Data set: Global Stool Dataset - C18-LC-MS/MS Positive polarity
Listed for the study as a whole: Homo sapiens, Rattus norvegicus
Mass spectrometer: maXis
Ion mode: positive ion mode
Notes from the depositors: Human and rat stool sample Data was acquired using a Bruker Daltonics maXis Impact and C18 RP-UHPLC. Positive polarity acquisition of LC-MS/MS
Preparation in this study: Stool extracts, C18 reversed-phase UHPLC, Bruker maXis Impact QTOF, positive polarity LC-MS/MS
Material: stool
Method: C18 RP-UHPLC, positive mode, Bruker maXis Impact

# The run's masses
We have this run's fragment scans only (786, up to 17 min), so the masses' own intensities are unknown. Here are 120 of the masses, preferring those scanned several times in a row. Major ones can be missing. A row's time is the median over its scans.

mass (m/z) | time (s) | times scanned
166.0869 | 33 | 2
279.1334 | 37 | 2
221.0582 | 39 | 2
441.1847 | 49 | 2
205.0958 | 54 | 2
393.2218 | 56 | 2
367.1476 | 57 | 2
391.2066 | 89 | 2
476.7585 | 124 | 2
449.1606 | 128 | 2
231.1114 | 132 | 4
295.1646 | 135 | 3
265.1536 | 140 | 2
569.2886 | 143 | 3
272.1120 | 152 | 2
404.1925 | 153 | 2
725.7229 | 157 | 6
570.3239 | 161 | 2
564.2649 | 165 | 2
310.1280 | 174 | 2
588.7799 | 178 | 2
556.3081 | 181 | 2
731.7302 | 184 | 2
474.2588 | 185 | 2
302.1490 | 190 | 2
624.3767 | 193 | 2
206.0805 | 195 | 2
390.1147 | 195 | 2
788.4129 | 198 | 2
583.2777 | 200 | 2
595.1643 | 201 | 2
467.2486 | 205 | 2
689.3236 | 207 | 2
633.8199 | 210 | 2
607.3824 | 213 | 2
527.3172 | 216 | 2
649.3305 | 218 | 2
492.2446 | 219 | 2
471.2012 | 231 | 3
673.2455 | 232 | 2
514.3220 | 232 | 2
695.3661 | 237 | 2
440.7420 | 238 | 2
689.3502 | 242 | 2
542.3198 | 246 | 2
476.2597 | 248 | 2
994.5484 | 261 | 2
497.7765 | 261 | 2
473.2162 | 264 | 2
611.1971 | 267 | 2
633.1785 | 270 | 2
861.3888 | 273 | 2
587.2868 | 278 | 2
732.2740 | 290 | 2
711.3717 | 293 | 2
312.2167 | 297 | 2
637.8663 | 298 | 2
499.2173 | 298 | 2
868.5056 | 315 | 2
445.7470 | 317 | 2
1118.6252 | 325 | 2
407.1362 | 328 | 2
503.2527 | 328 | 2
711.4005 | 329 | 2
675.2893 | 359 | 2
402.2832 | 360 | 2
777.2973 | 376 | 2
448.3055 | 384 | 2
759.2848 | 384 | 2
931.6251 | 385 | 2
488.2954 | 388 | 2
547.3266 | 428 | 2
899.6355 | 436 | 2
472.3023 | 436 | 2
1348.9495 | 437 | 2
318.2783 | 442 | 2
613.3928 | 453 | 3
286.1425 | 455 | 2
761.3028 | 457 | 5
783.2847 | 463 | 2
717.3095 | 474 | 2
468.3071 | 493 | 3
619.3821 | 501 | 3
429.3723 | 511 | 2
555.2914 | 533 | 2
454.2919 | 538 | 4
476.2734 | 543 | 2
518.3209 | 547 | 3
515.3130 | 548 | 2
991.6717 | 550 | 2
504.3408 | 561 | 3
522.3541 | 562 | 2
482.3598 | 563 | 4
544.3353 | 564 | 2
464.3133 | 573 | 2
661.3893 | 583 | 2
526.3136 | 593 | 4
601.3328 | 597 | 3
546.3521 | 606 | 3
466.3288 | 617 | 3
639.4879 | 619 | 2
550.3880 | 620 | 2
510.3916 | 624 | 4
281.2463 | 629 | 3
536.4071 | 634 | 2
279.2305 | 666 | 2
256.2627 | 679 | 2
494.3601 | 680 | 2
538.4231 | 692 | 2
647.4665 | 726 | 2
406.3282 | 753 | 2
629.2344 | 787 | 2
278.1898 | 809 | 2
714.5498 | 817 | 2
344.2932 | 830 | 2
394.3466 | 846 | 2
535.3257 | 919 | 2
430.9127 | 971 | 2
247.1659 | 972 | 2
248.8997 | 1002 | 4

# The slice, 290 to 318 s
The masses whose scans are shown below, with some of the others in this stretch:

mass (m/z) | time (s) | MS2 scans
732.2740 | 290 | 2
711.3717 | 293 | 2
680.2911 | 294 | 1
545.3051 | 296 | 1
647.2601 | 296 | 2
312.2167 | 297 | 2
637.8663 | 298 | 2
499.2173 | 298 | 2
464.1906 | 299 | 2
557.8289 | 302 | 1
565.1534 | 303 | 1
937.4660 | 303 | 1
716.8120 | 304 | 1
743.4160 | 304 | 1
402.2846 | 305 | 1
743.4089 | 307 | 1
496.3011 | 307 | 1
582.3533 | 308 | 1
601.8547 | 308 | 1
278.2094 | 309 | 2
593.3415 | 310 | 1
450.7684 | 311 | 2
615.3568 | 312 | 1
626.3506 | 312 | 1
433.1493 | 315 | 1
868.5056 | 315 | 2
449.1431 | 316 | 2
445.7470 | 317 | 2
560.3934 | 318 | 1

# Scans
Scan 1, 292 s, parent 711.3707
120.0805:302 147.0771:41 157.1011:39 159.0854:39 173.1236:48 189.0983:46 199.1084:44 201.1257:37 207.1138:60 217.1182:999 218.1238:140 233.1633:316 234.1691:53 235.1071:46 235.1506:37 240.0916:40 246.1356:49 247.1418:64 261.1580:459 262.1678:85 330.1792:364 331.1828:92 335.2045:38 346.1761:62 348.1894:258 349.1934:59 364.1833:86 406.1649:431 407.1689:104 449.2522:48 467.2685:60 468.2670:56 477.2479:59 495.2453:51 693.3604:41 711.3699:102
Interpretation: C36H51N6O9+; most likely C36H50N6O9 as [M+H]+. No structure assigned.
Annotated peaks: m/z 711.3699 C36H51N6O9+ precursor | m/z 693.3604 C36H49N6O8+ (loss of H2O) | m/z 406.1649 C24H24NO5+ | m/z 348.1894 C18H26N3O4+ | m/z 346.1761 C18H24N3O4+ | m/z 330.1792 C18H24N3O3+ | m/z 261.1580 C15H21N2O2+ | m/z 240.0916 C5H14N5O6+ | m/z 235.1071 C12H15N2O3+ | m/z 233.1633 C14H21N2O+ | m/z 189.0983 C6H13N4O3+ | m/z 120.0805 C8H10N+

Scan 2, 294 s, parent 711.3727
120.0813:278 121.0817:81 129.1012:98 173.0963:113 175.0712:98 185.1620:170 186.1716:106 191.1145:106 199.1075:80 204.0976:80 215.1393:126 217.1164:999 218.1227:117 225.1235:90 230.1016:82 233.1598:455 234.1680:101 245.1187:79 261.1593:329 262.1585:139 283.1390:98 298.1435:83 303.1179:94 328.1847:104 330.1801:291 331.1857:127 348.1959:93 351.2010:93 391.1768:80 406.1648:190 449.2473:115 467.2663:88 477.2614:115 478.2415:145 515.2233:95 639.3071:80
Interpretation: C36H51N6O9+; most likely C36H50N6O9 as [M+H]+. No structure assigned. A better scan would help confirm this.
Annotated peaks: m/z 406.1648 C24H24NO5+ | m/z 348.1959 C23H26NO2+ | m/z 330.1801 C18H24N3O3+ | m/z 328.1847 C15H26N3O5+ | m/z 298.1435 C18H20NO3+ | m/z 262.1585 C19H20N+ | m/z 261.1593 C15H21N2O2+ | m/z 233.1598 C9H21N4O3+ | m/z 225.1235 C11H17N2O3+ | m/z 215.1393 C10H19N2O3+ | m/z 204.0976 C7H14N3O4+ | m/z 199.1075 C9H15N2O3+ | m/z 186.1716 C8H20N5+ | m/z 173.0963 C12H13O+ | m/z 129.1012 C6H13N2O+ | m/z 120.0813 C8H10N+

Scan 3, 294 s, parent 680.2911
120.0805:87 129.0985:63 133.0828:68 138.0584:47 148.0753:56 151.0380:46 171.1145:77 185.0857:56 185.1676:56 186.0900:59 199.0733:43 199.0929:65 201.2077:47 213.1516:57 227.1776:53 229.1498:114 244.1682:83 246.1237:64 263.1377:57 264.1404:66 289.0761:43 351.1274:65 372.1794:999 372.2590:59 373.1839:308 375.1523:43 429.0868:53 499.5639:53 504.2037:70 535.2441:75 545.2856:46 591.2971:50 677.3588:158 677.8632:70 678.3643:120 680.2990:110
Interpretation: Best ion formula, uncertain: C33H46NO14+.
Annotated peaks: m/z 504.2037 C22H34NO12+ (loss of C11H12O2) | m/z 372.1794 C21H26NO5+ | m/z 351.1274 C14H23O10+ | m/z 289.0761 C8H17O11+ | m/z 244.1682 C16H22NO+ | m/z 227.1776 C17H23+ | m/z 186.0900 C12H12NO+ | m/z 151.0380 C8H7O3+ | m/z 148.0753 C9H10NO+ | m/z 120.0805 C8H10N+

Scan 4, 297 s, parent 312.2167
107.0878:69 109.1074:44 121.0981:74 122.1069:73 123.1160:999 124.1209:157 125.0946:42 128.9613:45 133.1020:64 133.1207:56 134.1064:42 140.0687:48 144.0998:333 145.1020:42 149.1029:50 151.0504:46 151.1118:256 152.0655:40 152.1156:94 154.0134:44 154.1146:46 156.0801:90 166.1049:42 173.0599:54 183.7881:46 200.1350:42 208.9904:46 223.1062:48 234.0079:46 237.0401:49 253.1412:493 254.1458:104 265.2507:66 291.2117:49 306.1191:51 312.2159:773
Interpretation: Ion formula C17H30NO4+; adduct and structure open. A better scan would help confirm this.
Annotated peaks: m/z 312.2159 C17H30NO4+ precursor | m/z 253.1412 C14H21O4+ (loss of C3H9N) | m/z 156.0801 C11H10N+ | m/z 151.1118 C10H15O+ (loss of C7H15NO3) | m/z 125.0946 C8H13O+ (loss of C9H17NO3) | m/z 123.1160 C9H15+ (loss of C8H15NO4)

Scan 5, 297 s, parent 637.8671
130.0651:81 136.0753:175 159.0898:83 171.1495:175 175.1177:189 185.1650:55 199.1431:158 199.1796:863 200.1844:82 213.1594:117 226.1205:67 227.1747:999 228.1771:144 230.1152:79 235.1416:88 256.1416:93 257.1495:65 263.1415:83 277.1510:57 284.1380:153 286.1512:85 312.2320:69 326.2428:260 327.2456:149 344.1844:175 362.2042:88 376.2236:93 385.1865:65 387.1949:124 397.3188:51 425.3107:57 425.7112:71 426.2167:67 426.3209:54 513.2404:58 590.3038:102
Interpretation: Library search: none. No confident formula. Low-mass fragments fit 171.1495 C9H19N2O+, 130.0651 C9H8N+.

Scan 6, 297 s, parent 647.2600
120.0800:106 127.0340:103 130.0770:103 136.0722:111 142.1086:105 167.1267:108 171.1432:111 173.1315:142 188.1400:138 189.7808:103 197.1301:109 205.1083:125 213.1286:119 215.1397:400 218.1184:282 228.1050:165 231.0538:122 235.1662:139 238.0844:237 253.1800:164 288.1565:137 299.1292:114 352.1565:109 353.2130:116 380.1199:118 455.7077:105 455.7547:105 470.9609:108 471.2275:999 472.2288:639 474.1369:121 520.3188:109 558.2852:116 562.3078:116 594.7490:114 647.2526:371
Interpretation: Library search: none. No confident formula. Losses from the precursor: C6H8O6 to 471.2275. Low-mass fragments fit 173.1315 C13H17+, 120.0800 C8H10N+.

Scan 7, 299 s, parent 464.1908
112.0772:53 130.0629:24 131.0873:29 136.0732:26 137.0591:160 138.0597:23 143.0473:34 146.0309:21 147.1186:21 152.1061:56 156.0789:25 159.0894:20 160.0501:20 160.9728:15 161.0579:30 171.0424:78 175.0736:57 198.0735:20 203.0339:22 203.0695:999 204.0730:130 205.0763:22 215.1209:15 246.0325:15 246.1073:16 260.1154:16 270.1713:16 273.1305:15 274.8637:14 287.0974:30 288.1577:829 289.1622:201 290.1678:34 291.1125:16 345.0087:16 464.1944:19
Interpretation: C23H30NO9+; most likely C23H29NO9 as [M+H]+. No structure assigned. Likely class: Organooxygen compounds.
Chance of each structure for C23H29NO9 [M+H]+: COc1cc(C=CC=CC(=O)N2CCCCC2)ccc1OC1OC(C(=O)O)C(O)C(O)C1O (in silico): 21% | COc1ccc(C=CC=CC(=O)N2CCCCC2)cc1OC1OC(C(=O)O)C(O)C(O)C1O (in silico): 3% | not listed: 76%
Annotated peaks: m/z 464.1944 C23H30NO9+ precursor | m/z 288.1577 C17H22NO3+ (loss of C6H8O6) | m/z 203.0695 C12H11O3+ | m/z 171.0424 C11H7O2+ | m/z 152.1061 C9H14NO+ | m/z 137.0591 C8H9O2+

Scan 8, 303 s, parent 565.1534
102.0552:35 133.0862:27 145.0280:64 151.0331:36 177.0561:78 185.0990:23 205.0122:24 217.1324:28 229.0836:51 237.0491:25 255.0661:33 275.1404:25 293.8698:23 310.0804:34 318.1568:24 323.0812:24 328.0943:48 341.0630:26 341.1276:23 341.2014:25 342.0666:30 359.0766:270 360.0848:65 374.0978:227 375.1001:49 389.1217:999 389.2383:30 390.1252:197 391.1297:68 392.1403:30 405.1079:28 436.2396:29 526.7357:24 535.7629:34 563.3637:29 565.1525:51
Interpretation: C26H29O14+; most likely C26H28O14 as [M+H]+. No structure assigned. Likely class: Flavonoids.
Annotated peaks: m/z 565.1525 C26H29O14+ precursor | m/z 389.1217 C20H21O8+ (loss of C6H8O6) | m/z 374.0978 C19H18O8+• | m/z 359.0766 C18H15O8+ | m/z 229.0836 C14H13O3+ | m/z 145.0280 C9H5O2+

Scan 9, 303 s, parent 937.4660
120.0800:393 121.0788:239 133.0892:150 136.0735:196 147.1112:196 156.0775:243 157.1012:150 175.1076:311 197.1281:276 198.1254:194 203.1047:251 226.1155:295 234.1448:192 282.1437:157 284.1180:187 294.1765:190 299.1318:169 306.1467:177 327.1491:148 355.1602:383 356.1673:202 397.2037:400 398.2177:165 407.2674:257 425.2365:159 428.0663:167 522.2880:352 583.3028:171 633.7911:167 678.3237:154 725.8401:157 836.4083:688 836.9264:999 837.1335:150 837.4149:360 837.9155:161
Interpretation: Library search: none. No confident formula. Low-mass fragments fit 157.1012 C12H13+, 120.0800 C8H10N+.

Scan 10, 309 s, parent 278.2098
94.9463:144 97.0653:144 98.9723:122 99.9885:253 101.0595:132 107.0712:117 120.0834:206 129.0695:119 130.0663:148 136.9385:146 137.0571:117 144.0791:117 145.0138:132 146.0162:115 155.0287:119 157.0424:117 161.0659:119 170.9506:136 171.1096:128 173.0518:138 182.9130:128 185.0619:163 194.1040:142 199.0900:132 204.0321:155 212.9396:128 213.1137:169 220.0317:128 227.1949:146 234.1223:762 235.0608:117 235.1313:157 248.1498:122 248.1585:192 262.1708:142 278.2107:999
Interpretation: Best ion formula, uncertain: C17H28NO2+. A better scan would help confirm this. Much of the strong signal is not assigned to this ion.

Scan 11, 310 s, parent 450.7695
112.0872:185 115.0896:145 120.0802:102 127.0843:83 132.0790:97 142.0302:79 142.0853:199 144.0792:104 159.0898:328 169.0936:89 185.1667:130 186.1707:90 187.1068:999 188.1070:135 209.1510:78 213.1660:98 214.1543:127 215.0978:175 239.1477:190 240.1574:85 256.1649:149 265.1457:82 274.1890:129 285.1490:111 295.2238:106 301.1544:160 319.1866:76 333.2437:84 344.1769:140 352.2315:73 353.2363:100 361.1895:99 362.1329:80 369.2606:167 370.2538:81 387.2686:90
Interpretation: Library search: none. No confident formula. Low-mass fragments fit 120.0802 C8H10N+.

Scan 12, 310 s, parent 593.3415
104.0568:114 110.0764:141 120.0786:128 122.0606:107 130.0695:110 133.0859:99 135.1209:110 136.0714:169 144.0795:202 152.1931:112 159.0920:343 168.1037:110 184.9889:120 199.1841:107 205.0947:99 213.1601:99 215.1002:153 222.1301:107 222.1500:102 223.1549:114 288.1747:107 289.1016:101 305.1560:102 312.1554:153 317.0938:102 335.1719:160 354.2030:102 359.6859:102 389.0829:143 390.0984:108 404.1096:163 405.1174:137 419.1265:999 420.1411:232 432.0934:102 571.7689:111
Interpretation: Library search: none. No confident formula. Low-mass fragments fit 144.0795 C10H10N+, 133.0859 C6H13O3+, 122.0606 C7H8NO+.

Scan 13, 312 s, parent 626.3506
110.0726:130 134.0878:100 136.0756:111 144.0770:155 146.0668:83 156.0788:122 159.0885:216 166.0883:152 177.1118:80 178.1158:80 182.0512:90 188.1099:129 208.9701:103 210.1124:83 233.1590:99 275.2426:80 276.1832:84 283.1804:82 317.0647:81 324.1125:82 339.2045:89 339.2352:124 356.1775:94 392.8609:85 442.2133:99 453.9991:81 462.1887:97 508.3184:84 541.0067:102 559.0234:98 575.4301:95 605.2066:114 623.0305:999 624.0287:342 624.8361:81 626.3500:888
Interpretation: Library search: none. No confident formula. Low-mass fragments fit 136.0756 C8H10NO+.

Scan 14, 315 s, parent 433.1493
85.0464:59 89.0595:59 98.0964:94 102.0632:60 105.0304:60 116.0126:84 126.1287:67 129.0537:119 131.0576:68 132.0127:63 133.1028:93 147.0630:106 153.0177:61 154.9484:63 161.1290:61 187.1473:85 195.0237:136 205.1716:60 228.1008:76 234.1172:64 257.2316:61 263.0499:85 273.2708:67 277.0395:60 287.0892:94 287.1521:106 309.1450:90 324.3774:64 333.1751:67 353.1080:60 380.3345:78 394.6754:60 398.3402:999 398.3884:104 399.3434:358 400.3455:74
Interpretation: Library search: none. No confident formula. Low-mass fragments fit 98.0964 C6H12N+, 89.0595 C4H9O2+.

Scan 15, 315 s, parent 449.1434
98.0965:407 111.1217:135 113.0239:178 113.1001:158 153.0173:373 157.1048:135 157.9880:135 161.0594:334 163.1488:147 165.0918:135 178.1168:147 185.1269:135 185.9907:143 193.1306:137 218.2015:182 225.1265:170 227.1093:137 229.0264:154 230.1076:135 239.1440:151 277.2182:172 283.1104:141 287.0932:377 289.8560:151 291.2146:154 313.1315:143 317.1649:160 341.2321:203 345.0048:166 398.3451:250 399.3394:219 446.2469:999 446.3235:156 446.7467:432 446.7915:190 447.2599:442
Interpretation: Best ion formula, uncertain: C22H25O10+. Much of the strong signal is not assigned to this ion.

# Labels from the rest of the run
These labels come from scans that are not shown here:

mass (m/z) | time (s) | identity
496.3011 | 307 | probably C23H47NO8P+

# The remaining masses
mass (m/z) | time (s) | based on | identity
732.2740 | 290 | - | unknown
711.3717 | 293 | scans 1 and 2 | probably C36H50N6O9 [M+H]+
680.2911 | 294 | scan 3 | tentatively C33H46NO14+
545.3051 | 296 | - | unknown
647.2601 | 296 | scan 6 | unknown
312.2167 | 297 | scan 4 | probably C17H30NO4+
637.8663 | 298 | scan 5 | unknown
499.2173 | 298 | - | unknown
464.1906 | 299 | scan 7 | probably C23H29NO9 [M+H]+
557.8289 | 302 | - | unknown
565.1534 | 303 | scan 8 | probably C26H28O14 [M+H]+
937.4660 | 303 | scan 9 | unknown
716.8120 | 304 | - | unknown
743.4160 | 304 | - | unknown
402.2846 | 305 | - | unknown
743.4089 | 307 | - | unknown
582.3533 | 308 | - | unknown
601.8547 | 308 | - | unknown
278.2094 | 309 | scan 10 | tentatively C17H28NO2+ (the spectrum may be mixed)
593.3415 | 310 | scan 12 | unknown
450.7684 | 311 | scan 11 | unknown
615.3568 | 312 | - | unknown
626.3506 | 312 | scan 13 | unknown
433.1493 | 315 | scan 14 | unknown
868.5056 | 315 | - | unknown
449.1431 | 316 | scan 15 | tentatively C22H25O10+ (the spectrum may be mixed)
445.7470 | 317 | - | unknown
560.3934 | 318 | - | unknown